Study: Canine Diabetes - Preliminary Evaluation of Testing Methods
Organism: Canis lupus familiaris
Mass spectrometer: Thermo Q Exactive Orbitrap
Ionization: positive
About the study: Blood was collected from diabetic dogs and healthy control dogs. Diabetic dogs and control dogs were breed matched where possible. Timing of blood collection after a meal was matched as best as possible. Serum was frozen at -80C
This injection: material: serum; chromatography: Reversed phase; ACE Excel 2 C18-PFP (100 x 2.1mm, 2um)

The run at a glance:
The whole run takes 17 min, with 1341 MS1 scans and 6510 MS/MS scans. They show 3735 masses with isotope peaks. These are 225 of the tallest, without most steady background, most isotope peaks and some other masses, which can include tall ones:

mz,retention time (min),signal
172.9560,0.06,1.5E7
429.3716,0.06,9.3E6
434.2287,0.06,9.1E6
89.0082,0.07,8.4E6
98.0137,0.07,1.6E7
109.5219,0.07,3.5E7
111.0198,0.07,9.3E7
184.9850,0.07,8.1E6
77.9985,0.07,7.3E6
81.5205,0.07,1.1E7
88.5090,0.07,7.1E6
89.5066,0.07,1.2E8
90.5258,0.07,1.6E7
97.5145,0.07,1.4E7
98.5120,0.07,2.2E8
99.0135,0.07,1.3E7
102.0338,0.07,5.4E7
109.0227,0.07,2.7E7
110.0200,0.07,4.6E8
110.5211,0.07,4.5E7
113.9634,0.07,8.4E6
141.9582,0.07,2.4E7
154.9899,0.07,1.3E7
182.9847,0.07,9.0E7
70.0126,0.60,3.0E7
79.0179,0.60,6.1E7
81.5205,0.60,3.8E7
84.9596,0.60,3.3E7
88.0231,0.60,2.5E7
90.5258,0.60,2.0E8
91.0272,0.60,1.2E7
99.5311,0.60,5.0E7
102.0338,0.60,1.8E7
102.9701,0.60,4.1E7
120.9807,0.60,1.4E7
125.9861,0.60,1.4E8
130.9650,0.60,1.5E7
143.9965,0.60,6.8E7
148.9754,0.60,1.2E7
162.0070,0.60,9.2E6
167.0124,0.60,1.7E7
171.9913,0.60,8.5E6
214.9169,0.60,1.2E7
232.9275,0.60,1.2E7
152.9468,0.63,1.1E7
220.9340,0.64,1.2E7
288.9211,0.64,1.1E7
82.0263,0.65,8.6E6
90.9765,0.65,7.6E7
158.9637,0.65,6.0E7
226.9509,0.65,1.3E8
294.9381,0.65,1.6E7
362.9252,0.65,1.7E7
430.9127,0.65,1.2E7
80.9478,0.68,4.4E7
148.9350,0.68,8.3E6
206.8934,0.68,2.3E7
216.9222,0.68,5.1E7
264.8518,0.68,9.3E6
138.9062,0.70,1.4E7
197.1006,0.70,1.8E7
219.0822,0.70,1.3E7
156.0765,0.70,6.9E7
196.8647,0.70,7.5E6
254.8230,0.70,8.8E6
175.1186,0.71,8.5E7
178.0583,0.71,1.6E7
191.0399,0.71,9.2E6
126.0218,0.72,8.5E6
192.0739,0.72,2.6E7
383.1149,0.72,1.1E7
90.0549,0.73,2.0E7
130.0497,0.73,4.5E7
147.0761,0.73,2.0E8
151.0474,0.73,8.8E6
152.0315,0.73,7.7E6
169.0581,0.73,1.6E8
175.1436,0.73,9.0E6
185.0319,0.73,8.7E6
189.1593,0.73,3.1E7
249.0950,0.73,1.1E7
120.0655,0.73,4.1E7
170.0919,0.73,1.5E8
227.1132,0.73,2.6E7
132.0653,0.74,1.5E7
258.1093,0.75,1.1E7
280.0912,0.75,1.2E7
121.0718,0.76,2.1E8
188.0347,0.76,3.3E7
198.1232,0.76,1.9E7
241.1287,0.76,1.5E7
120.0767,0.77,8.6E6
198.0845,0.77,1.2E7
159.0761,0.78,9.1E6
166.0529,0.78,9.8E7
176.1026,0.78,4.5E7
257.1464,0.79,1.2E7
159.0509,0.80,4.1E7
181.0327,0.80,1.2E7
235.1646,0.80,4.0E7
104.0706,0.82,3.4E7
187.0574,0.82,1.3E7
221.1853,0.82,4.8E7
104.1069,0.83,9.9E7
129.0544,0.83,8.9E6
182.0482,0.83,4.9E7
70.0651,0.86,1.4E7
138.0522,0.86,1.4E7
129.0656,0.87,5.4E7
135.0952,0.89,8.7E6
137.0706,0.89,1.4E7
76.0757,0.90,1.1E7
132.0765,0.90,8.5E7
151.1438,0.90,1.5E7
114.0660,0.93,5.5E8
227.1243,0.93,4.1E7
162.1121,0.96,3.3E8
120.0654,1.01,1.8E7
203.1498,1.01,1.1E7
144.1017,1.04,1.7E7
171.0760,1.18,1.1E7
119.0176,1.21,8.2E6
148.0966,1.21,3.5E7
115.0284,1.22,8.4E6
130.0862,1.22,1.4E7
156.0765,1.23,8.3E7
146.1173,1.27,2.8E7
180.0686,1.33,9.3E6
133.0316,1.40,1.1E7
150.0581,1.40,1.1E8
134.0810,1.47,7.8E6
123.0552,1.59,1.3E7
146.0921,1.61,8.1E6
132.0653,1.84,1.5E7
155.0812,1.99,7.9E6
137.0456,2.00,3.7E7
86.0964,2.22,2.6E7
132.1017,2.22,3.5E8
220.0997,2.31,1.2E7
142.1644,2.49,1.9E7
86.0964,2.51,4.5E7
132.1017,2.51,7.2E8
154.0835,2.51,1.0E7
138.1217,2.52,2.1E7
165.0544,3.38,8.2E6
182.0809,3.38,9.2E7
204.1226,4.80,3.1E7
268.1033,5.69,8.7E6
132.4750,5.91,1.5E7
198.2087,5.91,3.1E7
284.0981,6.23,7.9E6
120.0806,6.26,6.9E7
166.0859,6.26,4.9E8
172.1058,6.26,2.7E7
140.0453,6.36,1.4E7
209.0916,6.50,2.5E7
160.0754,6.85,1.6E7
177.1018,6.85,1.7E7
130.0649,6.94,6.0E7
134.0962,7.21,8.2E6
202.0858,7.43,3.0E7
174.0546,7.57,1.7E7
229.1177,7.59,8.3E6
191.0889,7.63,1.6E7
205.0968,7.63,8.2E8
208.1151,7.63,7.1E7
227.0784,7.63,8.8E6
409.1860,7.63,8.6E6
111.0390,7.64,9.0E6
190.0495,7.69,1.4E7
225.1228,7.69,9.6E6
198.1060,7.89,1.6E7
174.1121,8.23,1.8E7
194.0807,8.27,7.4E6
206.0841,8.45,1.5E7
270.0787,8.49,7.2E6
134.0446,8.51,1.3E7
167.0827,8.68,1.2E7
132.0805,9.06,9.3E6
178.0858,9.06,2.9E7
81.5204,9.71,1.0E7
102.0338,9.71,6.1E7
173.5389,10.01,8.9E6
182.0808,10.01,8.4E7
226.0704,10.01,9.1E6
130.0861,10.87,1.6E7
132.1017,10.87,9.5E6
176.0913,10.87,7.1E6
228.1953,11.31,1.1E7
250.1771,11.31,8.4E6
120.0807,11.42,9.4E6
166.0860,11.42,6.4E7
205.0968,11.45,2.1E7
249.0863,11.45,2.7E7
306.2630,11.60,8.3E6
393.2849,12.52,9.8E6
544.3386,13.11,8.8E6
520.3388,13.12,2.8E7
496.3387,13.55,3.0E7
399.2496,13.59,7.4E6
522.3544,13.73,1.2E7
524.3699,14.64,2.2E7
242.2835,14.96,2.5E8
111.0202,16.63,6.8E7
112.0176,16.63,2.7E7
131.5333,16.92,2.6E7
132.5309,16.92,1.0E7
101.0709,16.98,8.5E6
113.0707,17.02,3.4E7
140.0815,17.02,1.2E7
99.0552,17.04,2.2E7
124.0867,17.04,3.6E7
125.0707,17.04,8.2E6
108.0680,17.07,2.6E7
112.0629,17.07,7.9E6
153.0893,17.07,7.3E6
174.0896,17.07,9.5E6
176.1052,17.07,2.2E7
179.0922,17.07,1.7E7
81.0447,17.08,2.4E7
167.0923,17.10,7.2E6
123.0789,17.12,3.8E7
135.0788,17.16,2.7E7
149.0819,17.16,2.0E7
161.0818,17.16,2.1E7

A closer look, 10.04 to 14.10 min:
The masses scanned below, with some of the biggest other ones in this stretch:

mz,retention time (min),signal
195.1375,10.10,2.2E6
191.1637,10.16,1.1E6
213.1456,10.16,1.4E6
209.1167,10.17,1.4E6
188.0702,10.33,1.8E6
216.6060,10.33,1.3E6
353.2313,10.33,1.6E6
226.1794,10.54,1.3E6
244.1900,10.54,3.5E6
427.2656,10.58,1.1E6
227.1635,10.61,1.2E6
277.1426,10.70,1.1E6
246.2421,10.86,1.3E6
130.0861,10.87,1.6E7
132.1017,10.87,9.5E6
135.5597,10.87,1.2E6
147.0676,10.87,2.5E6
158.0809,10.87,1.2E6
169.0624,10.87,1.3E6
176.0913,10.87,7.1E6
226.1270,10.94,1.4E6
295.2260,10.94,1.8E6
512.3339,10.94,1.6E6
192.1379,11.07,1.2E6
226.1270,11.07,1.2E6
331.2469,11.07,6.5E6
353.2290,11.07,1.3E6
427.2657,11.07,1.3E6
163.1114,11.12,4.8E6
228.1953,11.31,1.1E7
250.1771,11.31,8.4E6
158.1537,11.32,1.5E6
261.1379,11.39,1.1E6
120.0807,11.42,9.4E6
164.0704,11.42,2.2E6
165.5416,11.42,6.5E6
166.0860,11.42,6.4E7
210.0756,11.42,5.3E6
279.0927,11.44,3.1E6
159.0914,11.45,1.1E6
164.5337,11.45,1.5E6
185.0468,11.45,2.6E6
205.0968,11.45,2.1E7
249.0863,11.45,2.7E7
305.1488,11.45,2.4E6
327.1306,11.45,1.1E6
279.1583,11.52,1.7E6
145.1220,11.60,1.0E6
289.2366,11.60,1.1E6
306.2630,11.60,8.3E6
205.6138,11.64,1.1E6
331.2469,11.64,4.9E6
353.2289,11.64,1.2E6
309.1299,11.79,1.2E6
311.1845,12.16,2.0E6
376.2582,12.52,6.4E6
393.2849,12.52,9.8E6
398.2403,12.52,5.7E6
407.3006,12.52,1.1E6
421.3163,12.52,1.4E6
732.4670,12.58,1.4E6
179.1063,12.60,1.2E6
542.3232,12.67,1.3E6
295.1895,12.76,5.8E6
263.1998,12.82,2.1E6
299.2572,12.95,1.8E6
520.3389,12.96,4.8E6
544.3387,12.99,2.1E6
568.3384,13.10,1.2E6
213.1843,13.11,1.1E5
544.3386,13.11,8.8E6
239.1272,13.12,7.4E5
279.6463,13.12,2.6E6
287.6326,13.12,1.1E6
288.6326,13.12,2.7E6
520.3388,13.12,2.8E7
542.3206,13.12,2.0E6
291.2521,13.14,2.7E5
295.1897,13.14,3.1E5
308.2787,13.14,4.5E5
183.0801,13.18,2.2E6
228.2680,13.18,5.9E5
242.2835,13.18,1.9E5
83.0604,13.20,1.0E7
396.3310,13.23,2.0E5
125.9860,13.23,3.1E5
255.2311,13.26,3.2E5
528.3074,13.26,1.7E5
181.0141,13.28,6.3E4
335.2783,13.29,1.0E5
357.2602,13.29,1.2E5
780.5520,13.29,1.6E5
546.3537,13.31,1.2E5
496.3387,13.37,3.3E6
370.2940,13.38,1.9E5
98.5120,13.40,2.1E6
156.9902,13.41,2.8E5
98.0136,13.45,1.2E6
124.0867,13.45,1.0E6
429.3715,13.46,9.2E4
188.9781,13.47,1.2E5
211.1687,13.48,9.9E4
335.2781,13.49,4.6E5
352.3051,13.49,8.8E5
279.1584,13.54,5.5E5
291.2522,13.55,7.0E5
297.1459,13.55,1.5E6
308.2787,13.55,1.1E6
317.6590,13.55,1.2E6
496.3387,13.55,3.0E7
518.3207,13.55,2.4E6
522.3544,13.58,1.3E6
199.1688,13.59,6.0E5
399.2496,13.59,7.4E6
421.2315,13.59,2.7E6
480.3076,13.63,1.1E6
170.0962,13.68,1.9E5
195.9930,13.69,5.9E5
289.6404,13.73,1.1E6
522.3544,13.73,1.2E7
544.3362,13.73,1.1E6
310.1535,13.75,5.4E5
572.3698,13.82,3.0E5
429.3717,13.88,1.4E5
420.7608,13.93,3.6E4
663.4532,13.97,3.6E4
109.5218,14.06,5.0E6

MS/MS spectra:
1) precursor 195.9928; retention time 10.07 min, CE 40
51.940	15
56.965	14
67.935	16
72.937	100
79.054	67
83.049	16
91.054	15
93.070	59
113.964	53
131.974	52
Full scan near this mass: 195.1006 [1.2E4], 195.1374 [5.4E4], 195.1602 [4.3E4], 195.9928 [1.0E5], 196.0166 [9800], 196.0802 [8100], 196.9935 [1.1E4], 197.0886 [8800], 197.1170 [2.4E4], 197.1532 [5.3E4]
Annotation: Reads as inorganic or metal-containing ion.

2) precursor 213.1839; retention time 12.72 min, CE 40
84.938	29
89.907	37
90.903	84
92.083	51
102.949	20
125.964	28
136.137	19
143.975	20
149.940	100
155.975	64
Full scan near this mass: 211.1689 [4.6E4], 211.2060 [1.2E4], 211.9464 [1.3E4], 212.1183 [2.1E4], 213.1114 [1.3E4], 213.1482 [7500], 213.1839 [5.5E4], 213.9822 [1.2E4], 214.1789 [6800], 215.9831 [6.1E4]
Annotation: Reads as inorganic or metal-containing ion.

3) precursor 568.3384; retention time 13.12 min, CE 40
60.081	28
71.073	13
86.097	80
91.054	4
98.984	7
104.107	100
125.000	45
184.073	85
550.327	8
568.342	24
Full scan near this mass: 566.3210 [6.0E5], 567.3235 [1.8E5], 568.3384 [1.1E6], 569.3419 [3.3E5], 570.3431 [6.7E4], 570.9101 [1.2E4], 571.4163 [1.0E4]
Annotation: Lipid: LPC 22:6 (C30H50NO7P, [M+H]+). Double-bond position and branching are not determined.
Annotated peaks: 60.081 C3H10N+ | 86.097 C5H12N+ | 91.054 C7H7+ | 98.984 H4O4P+ | 104.107 C5H14NO+ | 125.000 C2H6O4P+ | 184.073 C5H15NO4P+ | 550.327 C30H49NO6P+ | 568.342 precursor

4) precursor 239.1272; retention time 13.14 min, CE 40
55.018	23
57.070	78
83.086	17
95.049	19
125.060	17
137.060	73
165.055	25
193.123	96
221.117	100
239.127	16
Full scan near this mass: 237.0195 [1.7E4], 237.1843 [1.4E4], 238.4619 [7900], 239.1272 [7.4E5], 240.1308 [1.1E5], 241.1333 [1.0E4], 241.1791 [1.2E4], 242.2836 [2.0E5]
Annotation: Ion formula C13H19O4+; adduct and structure open.
Annotated peaks: 55.018 C3H3O+ | 57.070 C4H9+ | 83.086 C6H11+ | 95.049 C6H7O+ | 125.060 C7H9O2+ | 137.060 C8H9O2+ | 165.055 C9H9O3+ | 193.123 C12H17O2+ | 221.117 C13H17O3+ | 239.127 precursor

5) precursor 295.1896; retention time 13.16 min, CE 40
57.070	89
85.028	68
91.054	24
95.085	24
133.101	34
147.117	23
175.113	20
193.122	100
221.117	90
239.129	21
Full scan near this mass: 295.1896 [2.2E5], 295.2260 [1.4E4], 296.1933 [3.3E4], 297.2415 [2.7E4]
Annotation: Ion C17H27O4+, likely [M+H]+ of C17H26O4; structure open.
Annotated peaks: 57.070 C4H9+ | 85.028 C4H5O2+ | 91.054 C7H7+ | 95.085 C7H11+ | 133.101 C10H13+ | 147.117 C11H15+ | 193.122 C12H17O2+ | 221.117 C13H17O3+
Candidates for C17H26O4 [M+H]+, with the chance of each: CC(C)COC(=O)C1C2OC(=O)C3C2CC1(C)C3C(C)C (6%) | CC(C)COC(=O)C1C2CC3C1OC(=O)C3(C)C2C(C)C (5%) | CC(C)COC(=O)C1C2CC3C(C(=O)OC31C)C2C(C)C (5%) | tert-butyl 2-(2,4-dioxospiro[5.5]undecan-9-yl)acetate, CC(C)(C)OC(=O)CC1CCC2(CC1)CC(=O)CC(=O)C2 (4%) | none of these (80%)

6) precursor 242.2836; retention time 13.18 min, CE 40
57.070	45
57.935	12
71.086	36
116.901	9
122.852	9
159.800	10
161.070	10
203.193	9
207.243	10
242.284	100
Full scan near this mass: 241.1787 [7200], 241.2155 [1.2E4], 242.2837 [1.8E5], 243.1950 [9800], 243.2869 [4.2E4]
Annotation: Ion formula C16H36N+; adduct and structure open.
Annotated peaks: 57.070 C4H9+ | 71.086 C5H11+ | 242.284 precursor

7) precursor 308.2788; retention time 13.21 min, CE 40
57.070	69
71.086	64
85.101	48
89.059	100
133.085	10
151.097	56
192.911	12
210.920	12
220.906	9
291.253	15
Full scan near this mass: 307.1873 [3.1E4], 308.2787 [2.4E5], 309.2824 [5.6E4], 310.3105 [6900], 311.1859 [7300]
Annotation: Ion C16H38NO4+, likely [M+NH4]+ of C16H34O4; structure open.
Annotated peaks: 57.070 C4H9+ | 71.086 C5H11+ | 85.101 C6H13+ | 151.097 C6H15O4+ | 291.253 C16H35O4+
Candidates for C16H34O4 [M+NH4]+, with the chance of each: 2-[2-(2-decoxyethoxy)ethoxy]ethanol, CCCCCCCCCCOCCOCCOCCO (49%) | 2-[2-[2-(8-methylnonoxy)ethoxy]ethoxy]ethanol, CC(C)CCCCCCCOCCOCCOCCO (14%) | 2-[2-[2-(3-methylnonoxy)ethoxy]ethoxy]ethanol, CCCCCCC(C)CCOCCOCCOCCO (6%) | 2-[2-[2-(7-methylnonoxy)ethoxy]ethoxy]ethanol, CCC(C)CCCCCCOCCOCCOCCO (4%) | none of these (27%)

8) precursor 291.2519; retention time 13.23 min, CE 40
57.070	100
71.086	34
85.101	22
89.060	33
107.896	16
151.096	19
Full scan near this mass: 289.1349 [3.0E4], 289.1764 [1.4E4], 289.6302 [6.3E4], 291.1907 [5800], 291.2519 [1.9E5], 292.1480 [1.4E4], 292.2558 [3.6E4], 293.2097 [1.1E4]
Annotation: Appears at about the same time as scan 7, and the two masses fit one molecule, C16H34O4, as [M+NH4]+ there and [M+H]+ here. Likely 2-[2-(2-decoxyethoxy)ethoxy]ethanol, CCCCCCCCCCOCCOCCOCCO or a close isomer (C16H34O4, [M+H]+).
Annotated peaks: 57.070 C4H9+ | 71.086 C5H11+ | 85.101 C6H13+ | 151.096 C6H15O4+

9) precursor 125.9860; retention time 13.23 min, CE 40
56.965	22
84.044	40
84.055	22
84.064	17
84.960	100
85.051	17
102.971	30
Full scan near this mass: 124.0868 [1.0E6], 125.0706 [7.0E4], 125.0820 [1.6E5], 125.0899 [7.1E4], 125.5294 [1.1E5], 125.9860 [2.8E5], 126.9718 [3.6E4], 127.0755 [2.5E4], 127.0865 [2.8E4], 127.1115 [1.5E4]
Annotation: Reads as inorganic or metal-containing ion. This scan alone may not settle the call.

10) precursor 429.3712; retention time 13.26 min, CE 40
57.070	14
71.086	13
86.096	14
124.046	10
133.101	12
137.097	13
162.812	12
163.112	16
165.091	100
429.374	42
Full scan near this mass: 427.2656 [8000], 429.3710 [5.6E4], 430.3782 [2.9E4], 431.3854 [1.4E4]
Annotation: No confident formula. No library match.

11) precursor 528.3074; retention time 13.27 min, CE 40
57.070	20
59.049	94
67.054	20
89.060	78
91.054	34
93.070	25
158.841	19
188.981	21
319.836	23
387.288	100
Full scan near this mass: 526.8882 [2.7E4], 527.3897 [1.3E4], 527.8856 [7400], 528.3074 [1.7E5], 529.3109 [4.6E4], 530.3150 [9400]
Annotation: lysophosphatidylethanolamine; LPE 22:5; C27H46NO7P; [M+H]+.
Annotated peaks: 57.070 C4H9+ | 59.049 C3H7O+ | 67.054 C5H7+ | 91.054 C7H7+ | 93.070 C7H9+ | 387.288 C25H39O3+

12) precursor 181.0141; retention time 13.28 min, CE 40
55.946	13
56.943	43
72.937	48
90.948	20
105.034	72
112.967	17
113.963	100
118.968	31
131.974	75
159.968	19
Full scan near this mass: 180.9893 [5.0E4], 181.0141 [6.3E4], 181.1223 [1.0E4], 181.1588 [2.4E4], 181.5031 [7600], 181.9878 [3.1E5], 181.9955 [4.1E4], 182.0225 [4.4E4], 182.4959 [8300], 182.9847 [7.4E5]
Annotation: Reads as inorganic or metal-containing ion. The spectrum may be mixed.

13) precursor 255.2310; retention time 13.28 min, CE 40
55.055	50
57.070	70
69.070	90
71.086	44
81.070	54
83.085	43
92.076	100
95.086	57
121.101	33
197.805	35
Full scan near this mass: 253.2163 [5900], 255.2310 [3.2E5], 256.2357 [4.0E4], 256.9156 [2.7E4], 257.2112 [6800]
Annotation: Ion formula C16H31O2+; adduct and structure open.
Annotated peaks: 55.055 C4H7+ | 57.070 C4H9+ | 69.070 C5H9+ | 71.086 C5H11+ | 81.070 C6H9+ | 83.085 C6H11+ | 95.086 C7H11+ | 121.101 C9H13+

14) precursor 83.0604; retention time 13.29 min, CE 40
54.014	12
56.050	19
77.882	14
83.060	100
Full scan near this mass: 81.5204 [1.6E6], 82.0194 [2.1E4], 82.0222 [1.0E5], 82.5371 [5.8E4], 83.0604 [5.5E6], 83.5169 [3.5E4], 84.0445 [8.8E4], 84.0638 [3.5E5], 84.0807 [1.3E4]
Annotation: Ion formula probably C4H7N2+.

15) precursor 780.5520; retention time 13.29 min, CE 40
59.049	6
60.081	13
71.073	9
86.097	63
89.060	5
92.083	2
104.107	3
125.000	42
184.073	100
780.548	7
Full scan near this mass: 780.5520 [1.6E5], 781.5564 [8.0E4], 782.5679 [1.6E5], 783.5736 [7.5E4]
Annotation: Ion formula C44H79NO8P+; adduct and structure open.
Annotated peaks: 59.049 C3H7O+ | 60.081 C3H10N+ | 86.097 C5H12N+ | 125.000 C2H6O4P+ | 184.073 C5H15NO4P+ | 780.548 precursor

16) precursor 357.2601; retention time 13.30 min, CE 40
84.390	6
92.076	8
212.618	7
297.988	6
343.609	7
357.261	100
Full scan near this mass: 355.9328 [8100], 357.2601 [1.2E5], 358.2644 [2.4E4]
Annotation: Ion formula C18H38NaO5+; adduct and structure open. Another ion of the same compound would help confirm this.

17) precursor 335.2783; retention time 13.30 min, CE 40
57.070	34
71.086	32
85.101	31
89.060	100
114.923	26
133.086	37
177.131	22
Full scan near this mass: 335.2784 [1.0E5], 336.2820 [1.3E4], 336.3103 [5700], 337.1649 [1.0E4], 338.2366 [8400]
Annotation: Tentatively 2-[2-[2-(2-decoxyethoxy)ethoxy]ethoxy]ethanol, CCCCCCCCCCOCCOCCOCCOCCO or a related isomer (C18H38O5, [M+H]+).
Annotated peaks: 57.070 C4H9+ | 71.086 C5H11+ | 85.101 C6H13+

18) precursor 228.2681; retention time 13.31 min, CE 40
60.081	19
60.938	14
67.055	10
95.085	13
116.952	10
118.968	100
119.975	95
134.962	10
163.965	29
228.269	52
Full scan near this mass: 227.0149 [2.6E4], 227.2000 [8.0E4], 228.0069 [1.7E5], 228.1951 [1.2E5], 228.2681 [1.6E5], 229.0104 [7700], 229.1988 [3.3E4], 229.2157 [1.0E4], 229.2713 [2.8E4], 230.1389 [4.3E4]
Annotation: Ion formula probably C15H34N+. Much of the strong signal is not assigned to this ion. The spectrum may be mixed.

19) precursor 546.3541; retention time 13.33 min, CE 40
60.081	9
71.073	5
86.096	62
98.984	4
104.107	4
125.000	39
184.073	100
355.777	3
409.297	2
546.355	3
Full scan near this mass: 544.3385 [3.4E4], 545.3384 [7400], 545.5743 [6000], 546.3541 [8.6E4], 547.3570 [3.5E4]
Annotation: LPC 20:3, C28H52NO7P, [M+H]+; lysophosphatidylcholine by its class-specific fragments.
Annotated peaks: 60.081 C3H10N+ | 86.096 C5H12N+ | 104.107 C5H14NO+ | 125.000 C2H6O4P+ | 184.073 C5H15NO4P+ | 546.355 precursor

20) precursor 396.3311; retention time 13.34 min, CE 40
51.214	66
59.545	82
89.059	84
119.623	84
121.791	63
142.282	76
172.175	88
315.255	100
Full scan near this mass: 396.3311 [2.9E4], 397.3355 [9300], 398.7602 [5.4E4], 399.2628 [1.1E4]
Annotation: Ion formula probably C20H46NO6+. This scan alone may not settle the call. Much of the strong signal is not assigned to this ion.

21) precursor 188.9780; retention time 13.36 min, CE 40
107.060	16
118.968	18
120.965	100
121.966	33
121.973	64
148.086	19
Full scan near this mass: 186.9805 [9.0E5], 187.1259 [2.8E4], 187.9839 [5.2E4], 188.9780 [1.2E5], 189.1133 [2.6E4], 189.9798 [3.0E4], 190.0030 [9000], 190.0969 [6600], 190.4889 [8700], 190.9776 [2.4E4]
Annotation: Reads as inorganic or metal-containing ion.

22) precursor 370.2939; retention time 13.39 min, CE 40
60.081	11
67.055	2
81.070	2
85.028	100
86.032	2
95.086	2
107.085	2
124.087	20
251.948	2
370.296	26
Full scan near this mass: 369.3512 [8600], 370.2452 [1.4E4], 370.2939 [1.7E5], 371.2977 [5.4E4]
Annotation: Ion C21H40NO4+, likely [M]+ of C21H40NO4; structure open.
Annotated peaks: 60.081 C3H10N+ | 85.028 C4H5O2+ | 370.296 precursor

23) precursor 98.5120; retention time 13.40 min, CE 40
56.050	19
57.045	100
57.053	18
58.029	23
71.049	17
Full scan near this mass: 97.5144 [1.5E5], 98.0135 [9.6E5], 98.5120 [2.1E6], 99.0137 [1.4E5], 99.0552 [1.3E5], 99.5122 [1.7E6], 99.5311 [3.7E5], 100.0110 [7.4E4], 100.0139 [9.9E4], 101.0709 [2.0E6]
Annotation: No confident formula. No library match.

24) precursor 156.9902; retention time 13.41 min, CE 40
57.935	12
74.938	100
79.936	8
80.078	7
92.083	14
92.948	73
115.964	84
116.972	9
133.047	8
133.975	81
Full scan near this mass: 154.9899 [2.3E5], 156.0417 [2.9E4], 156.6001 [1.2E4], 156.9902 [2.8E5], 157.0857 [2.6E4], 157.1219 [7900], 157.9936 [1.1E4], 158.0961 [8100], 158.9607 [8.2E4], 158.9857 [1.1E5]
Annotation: Reads as inorganic or metal-containing ion.

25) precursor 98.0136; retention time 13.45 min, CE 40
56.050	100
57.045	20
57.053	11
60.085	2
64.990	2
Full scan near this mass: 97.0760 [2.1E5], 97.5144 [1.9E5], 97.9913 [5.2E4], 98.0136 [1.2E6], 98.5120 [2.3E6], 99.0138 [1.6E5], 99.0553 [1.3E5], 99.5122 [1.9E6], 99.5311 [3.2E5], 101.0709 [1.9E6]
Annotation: No confident formula. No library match. The spectrum may be mixed.

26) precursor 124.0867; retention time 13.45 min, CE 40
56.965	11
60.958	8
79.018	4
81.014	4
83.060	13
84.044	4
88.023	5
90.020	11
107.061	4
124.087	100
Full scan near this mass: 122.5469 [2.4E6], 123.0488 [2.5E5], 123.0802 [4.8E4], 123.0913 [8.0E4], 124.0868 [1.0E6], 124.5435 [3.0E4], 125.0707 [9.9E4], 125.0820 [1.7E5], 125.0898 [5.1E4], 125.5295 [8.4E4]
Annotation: Ion formula C6H10N3+; adduct and structure open. Possibly formed in the source.

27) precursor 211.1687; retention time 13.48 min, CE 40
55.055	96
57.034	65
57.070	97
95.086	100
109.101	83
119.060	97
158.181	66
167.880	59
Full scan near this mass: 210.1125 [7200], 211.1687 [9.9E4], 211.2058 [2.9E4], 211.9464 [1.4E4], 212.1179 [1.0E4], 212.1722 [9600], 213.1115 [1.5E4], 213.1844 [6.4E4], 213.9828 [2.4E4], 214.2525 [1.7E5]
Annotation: Ion formula C13H23O2+; adduct and structure open.
Annotated peaks: 55.055 C4H7+ | 57.034 C3H5O+ | 57.070 C4H9+ | 95.086 C7H11+ | 109.101 C8H13+

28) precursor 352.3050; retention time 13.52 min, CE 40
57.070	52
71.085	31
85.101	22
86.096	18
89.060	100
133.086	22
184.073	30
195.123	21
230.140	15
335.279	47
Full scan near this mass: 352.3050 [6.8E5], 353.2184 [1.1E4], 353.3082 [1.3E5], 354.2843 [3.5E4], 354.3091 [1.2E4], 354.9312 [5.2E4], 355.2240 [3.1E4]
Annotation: Losses from the precursor: NH3 to 335.279. No confident formula. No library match.

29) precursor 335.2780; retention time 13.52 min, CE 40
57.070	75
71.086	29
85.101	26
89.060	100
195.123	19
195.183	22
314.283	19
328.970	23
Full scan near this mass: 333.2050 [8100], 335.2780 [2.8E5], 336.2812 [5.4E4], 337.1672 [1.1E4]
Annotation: Ion C18H39O5+, likely [M+H]+ of C18H38O5; structure open.
Annotated peaks: 57.070 C4H9+ | 71.086 C5H11+ | 85.101 C6H13+ | 195.123 C8H19O5+
Candidates for C18H38O5 [M+H]+, with the chance of each: 2-[2-[2-(2-decoxyethoxy)ethoxy]ethoxy]ethanol, CCCCCCCCCCOCCOCCOCCOCCO (46%) | 2-[2-[2-[2-(3-methylnonoxy)ethoxy]ethoxy]ethoxy]ethanol, CCCCCCC(C)CCOCCOCCOCCOCCO (6%) | none of these (48%)

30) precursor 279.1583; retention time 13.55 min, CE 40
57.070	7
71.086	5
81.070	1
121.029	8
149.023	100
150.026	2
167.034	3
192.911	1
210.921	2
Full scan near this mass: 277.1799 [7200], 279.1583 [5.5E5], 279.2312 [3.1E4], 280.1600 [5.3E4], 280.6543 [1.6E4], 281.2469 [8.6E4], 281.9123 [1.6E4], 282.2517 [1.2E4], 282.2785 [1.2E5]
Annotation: Tentatively MEHP, CCCCC(CC)COC(=O)c1ccccc1C(=O)O or a related isomer (C16H22O4, [M+H]+).
Annotated peaks: 57.070 C4H9+ | 71.086 C5H11+ | 121.029 C7H5O2+ | 149.023 C8H5O3+
Candidates for C16H22O4 [M+H]+, with the chance of each: MEHP, CCCCC(CC)COC(=O)c1ccccc1C(=O)O (44%) | Octyl hydrogen phthalate, CCCCCCCCOC(=O)c1ccccc1C(=O)O (4%) | none of these (52%)

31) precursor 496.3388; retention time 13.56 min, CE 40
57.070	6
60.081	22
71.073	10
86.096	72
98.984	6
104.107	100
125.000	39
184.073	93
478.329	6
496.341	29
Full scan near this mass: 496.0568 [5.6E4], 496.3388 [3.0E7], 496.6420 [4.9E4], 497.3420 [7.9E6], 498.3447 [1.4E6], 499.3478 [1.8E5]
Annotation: Fragments are those of a lysophosphatidylcholine. Mass fits LPC 16:0, C24H50NO7P, as [M+H]+.
Annotated peaks: 57.070 C4H9+ | 60.081 C3H10N+ | 86.096 C5H12N+ | 98.984 H4O4P+ | 104.107 C5H14NO+ | 125.000 C2H6O4P+ | 184.073 C5H15NO4P+ | 478.329 C24H49NO6P+ | 496.341 precursor

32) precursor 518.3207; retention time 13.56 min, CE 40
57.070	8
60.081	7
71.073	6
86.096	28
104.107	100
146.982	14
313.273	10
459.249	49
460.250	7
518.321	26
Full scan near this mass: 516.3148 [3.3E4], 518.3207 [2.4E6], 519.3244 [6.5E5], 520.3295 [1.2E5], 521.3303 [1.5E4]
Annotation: Comes out with scan 31, and the two masses fit one molecule, C24H50NO7P, as [M+H]+ there and [M+Na]+ here. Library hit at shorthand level: LPC 16:0 | C24H50NO7P | [M+Na]+. The spectrum gives chain length, not branching or attachment site.
Annotated peaks: 57.070 C4H9+ | 60.081 C3H10N+ | 86.096 C5H12N+ | 104.107 C5H14NO+ | 146.982 C2H5NaO4P+ | 313.273 C19H37O3+ | 459.249 C21H41NaO7P+ | 518.321 precursor

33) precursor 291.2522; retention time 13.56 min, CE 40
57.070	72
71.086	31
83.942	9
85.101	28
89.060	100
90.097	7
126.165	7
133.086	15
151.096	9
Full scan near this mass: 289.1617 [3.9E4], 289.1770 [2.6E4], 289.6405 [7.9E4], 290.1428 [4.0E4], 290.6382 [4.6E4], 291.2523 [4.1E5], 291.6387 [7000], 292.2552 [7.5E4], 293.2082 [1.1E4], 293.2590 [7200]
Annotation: Likely 2-[2-(2-decoxyethoxy)ethoxy]ethanol, CCCCCCCCCCOCCOCCOCCO or a close isomer (C16H34O4, [M+H]+). Class: Organooxygen compounds.
Annotated peaks: 57.070 C4H9+ | 71.086 C5H11+ | 85.101 C6H13+ | 151.096 C6H15O4+

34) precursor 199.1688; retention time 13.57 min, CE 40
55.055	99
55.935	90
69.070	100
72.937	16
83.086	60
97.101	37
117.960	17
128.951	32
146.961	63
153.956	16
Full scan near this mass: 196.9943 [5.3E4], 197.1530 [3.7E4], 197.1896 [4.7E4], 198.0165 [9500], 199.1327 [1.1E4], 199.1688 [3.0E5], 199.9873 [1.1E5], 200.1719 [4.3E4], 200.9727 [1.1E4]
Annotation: Ion formula C12H23O2+; adduct and structure open.
Annotated peaks: 55.055 C4H7+ | 69.070 C5H9+ | 83.086 C6H11+ | 97.101 C7H13+
Candidates for C12H22O2 [M+H]+, with the chance of each: Citronellyl acetate, CC(=O)OCCC(C)CCC=C(C)C (21%) | 3Z-Decenyl acetate, CCCCCCC=CCCOC(C)=O (12%) | Citronellyloxyacetaldehyde, CC(C)=CCCC(C)CCOCC=O (3%) | none of these (64%)

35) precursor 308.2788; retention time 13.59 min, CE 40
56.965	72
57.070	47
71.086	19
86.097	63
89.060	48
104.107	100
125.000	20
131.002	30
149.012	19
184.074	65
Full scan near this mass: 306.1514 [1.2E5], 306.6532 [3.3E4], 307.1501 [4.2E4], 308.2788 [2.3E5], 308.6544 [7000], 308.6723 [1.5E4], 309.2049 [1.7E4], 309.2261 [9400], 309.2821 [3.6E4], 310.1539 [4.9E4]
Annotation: Elutes with scan 33, and together they fit one molecule, C16H34O4, as [M+H]+ there and [M+NH4]+ here. From this scan alone: No confident formula. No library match.

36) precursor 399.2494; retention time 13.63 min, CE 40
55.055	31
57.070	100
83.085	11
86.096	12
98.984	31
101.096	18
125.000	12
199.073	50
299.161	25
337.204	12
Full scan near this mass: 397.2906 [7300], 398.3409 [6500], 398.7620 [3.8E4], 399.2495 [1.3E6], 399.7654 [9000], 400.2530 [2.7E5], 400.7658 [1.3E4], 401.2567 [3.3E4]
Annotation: No confident formula. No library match.

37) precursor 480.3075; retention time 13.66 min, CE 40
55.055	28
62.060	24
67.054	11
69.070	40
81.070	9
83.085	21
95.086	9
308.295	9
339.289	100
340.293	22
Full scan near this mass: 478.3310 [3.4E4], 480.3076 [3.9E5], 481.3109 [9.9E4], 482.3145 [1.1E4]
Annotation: Level 3: LPE 18:1 | C23H46NO7P | [M+H]+.
Annotated peaks: 55.055 C4H7+ | 62.060 C2H8NO+ | 67.054 C5H7+ | 69.070 C5H9+ | 81.070 C6H9+ | 83.085 C6H11+ | 95.086 C7H11+ | 308.295 C20H38NO+ | 339.289 C21H39O3+

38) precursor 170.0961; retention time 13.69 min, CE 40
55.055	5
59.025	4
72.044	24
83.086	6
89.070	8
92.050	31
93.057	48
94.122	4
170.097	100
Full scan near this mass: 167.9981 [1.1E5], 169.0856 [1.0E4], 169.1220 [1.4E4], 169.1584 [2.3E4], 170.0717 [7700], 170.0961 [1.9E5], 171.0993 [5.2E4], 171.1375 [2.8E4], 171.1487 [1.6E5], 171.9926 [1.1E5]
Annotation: Ion formula C12H12N+; adduct and structure open.
Annotated peaks: 55.055 C4H7+ | 92.050 C6H6N+ | 93.057 C6H7N+• | 170.097 precursor

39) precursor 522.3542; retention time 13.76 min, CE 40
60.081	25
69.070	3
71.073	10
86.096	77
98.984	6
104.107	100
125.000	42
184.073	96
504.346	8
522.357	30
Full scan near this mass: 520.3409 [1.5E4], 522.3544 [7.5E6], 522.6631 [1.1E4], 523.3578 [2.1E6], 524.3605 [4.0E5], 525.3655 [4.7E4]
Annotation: Level 3: LPC 18:1 | C26H52NO7P | [M+H]+.
Annotated peaks: 60.081 C3H10N+ | 86.096 C5H12N+ | 98.984 H4O4P+ | 104.107 C5H14NO+ | 125.000 C2H6O4P+ | 184.073 C5H15NO4P+ | 504.346 C26H51NO6P+ | 522.357 precursor

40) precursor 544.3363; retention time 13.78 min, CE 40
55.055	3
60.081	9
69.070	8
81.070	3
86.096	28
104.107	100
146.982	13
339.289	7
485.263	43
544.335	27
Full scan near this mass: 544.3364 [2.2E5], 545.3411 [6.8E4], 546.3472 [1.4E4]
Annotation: Comes out with scan 39, and together they fit one molecule, C26H52NO7P, as [M+H]+ there and [M+Na]+ here. [M+Na]+ of LPC 18:1, C26H52NO7P; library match, given at the level the spectrum supports.
Annotated peaks: 81.070 C6H9+ | 86.096 C5H12N+ | 104.107 C5H14NO+ | 146.982 C2H5NaO4P+ | 339.289 C21H39O3+ | 485.263 C23H43NaO7P+ | 544.335 precursor

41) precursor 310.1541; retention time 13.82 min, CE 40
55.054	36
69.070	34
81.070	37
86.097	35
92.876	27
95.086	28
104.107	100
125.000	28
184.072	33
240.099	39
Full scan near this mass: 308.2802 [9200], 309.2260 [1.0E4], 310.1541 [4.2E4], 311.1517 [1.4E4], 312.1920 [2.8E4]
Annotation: No confident formula. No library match.

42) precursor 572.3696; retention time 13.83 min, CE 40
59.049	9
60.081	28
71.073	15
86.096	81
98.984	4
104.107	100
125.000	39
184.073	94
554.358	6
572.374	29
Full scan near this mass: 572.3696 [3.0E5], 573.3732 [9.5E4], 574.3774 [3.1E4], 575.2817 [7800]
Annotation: Fragments are those of a lysophosphatidylcholine. Mass fits LPC 22:4, C30H54NO7P, as [M+H]+.
Annotated peaks: 59.049 C3H7O+ | 60.081 C3H10N+ | 86.096 C5H12N+ | 98.984 H4O4P+ | 104.107 C5H14NO+ | 125.000 C2H6O4P+ | 184.073 C5H15NO4P+ | 554.358 C30H53NO6P+ | 572.374 precursor

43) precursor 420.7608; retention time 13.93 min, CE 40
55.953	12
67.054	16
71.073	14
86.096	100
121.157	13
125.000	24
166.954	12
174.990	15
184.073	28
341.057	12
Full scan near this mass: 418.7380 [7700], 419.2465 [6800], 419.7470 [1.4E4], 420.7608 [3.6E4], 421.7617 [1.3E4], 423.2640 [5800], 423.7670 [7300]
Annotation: No confident formula. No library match.

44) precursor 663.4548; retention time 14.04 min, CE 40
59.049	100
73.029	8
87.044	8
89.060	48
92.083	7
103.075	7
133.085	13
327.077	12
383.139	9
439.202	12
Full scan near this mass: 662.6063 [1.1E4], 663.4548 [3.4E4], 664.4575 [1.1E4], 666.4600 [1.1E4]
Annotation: No confident formula. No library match.

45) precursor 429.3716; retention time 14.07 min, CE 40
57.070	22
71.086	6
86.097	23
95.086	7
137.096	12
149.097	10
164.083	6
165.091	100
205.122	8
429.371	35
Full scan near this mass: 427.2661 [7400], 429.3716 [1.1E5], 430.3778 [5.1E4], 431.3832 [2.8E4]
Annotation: Precursor ion composition C29H49O2+; no structure assigned.
Annotated peaks: 57.070 C4H9+ | 71.086 C5H11+ | 95.086 C7H11+ | 137.096 C9H13O+ | 149.097 C10H13O+ | 165.091 C10H13O2+ | 205.122 C13H17O2+ | 429.371 precursor

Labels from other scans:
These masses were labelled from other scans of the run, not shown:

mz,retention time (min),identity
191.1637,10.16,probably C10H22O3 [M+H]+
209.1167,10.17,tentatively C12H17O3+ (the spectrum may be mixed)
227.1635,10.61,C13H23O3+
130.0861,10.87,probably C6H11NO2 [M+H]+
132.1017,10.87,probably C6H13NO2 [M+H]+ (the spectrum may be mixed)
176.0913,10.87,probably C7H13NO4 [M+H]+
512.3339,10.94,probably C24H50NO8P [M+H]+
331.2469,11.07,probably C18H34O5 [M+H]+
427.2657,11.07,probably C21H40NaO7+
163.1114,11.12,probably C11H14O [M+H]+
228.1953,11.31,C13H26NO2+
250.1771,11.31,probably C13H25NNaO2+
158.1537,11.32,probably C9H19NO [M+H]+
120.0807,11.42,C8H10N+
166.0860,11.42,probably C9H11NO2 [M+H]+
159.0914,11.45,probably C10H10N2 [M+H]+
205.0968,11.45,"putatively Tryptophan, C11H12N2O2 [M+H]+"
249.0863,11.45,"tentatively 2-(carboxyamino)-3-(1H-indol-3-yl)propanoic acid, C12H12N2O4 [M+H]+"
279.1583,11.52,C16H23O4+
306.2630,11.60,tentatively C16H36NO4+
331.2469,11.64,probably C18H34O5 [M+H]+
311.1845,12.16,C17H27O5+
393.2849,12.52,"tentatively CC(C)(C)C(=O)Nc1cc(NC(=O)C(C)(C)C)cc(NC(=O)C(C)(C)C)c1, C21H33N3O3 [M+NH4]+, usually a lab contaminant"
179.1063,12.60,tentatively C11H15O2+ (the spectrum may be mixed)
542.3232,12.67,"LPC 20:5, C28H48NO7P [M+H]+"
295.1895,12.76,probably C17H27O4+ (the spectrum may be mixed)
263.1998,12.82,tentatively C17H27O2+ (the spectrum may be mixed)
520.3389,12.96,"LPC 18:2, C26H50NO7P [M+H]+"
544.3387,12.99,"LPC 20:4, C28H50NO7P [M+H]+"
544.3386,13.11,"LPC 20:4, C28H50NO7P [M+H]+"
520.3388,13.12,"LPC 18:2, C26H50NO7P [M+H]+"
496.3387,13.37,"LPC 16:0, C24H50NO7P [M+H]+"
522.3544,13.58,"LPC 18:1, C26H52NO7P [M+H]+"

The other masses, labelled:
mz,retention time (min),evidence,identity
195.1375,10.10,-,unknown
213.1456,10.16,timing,probably [M+Na]+ of the molecule that gives 191.1637 (C10H22O3)
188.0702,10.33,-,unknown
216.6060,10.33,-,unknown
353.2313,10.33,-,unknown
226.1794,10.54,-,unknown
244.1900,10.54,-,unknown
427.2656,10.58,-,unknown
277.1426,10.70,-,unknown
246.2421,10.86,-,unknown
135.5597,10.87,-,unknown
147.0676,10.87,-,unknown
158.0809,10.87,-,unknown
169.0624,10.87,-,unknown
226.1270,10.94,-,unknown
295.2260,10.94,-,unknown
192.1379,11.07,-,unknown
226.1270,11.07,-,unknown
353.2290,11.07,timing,probably [M+Na]+ of the molecule that gives 331.2469 (C18H34O5)
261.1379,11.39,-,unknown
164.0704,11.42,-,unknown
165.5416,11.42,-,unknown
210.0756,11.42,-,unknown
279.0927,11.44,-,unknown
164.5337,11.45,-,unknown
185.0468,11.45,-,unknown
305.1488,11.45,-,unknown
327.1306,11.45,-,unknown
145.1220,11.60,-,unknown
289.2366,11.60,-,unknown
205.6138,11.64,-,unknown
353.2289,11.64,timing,probably [M+Na]+ of the molecule that gives 331.2469 (C18H34O5)
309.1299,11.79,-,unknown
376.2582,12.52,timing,"probably [M+H]+ of the molecule that gives 393.2849 (C21H33N3O3), usually a lab contaminant"
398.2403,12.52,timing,"probably [M+Na]+ of the molecule that gives 393.2849 (C21H33N3O3), usually a lab contaminant"
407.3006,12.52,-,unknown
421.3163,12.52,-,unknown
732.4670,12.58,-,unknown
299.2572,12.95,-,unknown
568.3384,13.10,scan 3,"LPC 22:6, C30H50NO7P [M+H]+"
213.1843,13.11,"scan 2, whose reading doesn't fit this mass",unknown
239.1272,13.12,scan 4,C13H19O4+
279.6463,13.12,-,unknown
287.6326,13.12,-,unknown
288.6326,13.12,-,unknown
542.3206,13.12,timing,probably [M+Na]+ of the molecule that gives 520.3388 (LPC 18:2)
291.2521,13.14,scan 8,"likely 2-[2-(2-decoxyethoxy)ethoxy]ethanol or an isomer, C16H34O4 [M+H]+, usually a lab contaminant"
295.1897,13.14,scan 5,probably C17H26O4 [M+H]+
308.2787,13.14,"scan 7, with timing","probably [M+NH4]+ of the molecule that gives 291.2521 (likely 2-[2-(2-decoxyethoxy)ethoxy]ethanol or an isomer), usually a lab contaminant"
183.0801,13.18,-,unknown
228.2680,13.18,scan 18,tentatively C15H34N+ (the spectrum may be mixed)
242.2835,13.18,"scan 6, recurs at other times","C16H36N+ (perhaps background, or a peak's tail)"
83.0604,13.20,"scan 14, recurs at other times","tentatively C4H7N2+ (perhaps background, or a peak's tail)"
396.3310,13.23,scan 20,tentatively C20H46NO6+ (the spectrum may be mixed)
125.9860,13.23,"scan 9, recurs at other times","probably an inorganic or metal-containing ion (perhaps background, or a peak's tail)"
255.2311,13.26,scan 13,C16H31O2+
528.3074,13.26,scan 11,"LPE 22:5, C27H46NO7P [M+H]+"
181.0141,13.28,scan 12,probably an inorganic or metal-containing ion
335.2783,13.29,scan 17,"tentatively 2-[2-[2-(2-decoxyethoxy)ethoxy]ethoxy]ethanol or an isomer, C18H38O5 [M+H]+, usually a lab contaminant"
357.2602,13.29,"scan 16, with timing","probably [M+Na]+ of the molecule that gives 335.2783 (C18H38O5), usually a lab contaminant"
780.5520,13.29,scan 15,C44H79NO8P+
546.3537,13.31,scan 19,"LPC 20:3, C28H52NO7P [M+H]+"
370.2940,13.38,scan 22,probably C21H40NO4 [M]+
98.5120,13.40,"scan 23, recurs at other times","unknown (perhaps background, or a peak's tail)"
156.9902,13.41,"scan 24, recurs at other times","probably an inorganic or metal-containing ion (perhaps background, or a peak's tail)"
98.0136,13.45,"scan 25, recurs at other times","unknown (perhaps background, or a peak's tail)"
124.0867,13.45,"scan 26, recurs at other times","probably C6H10N3+ (perhaps background, or a peak's tail)"
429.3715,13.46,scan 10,unknown
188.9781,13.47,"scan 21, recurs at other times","probably an inorganic or metal-containing ion (perhaps background, or a peak's tail)"
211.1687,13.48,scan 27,C13H23O2+
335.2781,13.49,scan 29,probably C18H38O5 [M+H]+
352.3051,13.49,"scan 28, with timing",probably [M+NH4]+ of the molecule that gives 335.2781 (C18H38O5)
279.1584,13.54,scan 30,"tentatively MEHP or an isomer, C16H22O4 [M+H]+, usually a lab contaminant"
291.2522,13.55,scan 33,"likely 2-[2-(2-decoxyethoxy)ethoxy]ethanol or an isomer, C16H34O4 [M+H]+, usually a lab contaminant"
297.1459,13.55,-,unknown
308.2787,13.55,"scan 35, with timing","probably [M+NH4]+ of the molecule that gives 291.2522 (likely 2-[2-(2-decoxyethoxy)ethoxy]ethanol or an isomer), usually a lab contaminant"
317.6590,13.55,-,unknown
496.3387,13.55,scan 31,"LPC 16:0, C24H50NO7P [M+H]+"
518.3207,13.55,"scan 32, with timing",probably [M+Na]+ of the molecule that gives 496.3387 (LPC 16:0)
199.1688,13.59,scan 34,C12H23O2+
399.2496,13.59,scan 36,unknown
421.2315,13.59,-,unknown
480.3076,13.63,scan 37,"LPE 18:1, C23H46NO7P [M+H]+"
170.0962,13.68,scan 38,C12H12N+
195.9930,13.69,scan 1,probably an inorganic or metal-containing ion
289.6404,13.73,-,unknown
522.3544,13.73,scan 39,"LPC 18:1, C26H52NO7P [M+H]+"
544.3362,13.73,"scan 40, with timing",probably [M+Na]+ of the molecule that gives 522.3544 (LPC 18:1)
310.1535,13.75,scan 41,unknown
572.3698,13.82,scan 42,"LPC 22:4, C30H54NO7P [M+H]+"
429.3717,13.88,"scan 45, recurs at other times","C29H49O2+ (perhaps background, or a peak's tail)"
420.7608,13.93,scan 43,unknown
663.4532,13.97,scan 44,unknown
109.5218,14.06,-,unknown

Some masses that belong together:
- At 10.16 min, 2 masses probably come from one molecule, C10H22O3: 191.1637 [M+H]+ and 213.1456 [M+Na]+.
- At 11.07 min, 2 masses probably come from one molecule, C18H34O5: 331.2469 [M+H]+ and 353.2290 [M+Na]+.
- At 11.64 min, 2 masses probably come from one molecule, C18H34O5: 331.2469 [M+H]+ and 353.2289 [M+Na]+.
- At 12.52 min, 3 masses probably come from one molecule, tentatively CC(C)(C)C(=O)Nc1cc(NC(=O)C(C)(C)C)cc(NC(=O)C(C)(C)C)c1 (C21H33N3O3), usually a lab contaminant: 393.2849 [M+NH4]+, 376.2582 [M+H]+ and 398.2403 [M+Na]+.
- At 13.12 min, 2 masses probably come from one molecule, LPC 18:2 (C26H50NO7P): 520.3388 [M+H]+ and 542.3206 [M+Na]+.
- At 13.14 min, 2 masses probably come from one molecule, likely 2-[2-(2-decoxyethoxy)ethoxy]ethanol or an isomer (C16H34O4), usually a lab contaminant: 291.2521 [M+H]+ and 308.2787 [M+NH4]+.
- At 13.29 min, 2 masses probably come from one molecule, tentatively 2-[2-[2-(2-decoxyethoxy)ethoxy]ethoxy]ethanol or an isomer (C18H38O5), usually a lab contaminant: 335.2783 [M+H]+ and 357.2602 [M+Na]+.
- At 13.49 min, 2 masses probably come from one molecule, C18H38O5: 335.2781 [M+H]+ and 352.3051 [M+NH4]+.
- At 13.55 min, 2 masses probably come from one molecule, LPC 16:0 (C24H50NO7P): 496.3387 [M+H]+ and 518.3207 [M+Na]+.
- At 13.55 min, 2 masses probably come from one molecule, likely 2-[2-(2-decoxyethoxy)ethoxy]ethanol or an isomer (C16H34O4), usually a lab contaminant: 291.2522 [M+H]+ and 308.2787 [M+NH4]+.
- At 13.73 min, 2 masses probably come from one molecule, LPC 18:1 (C26H52NO7P): 522.3544 [M+H]+ and 544.3362 [M+Na]+.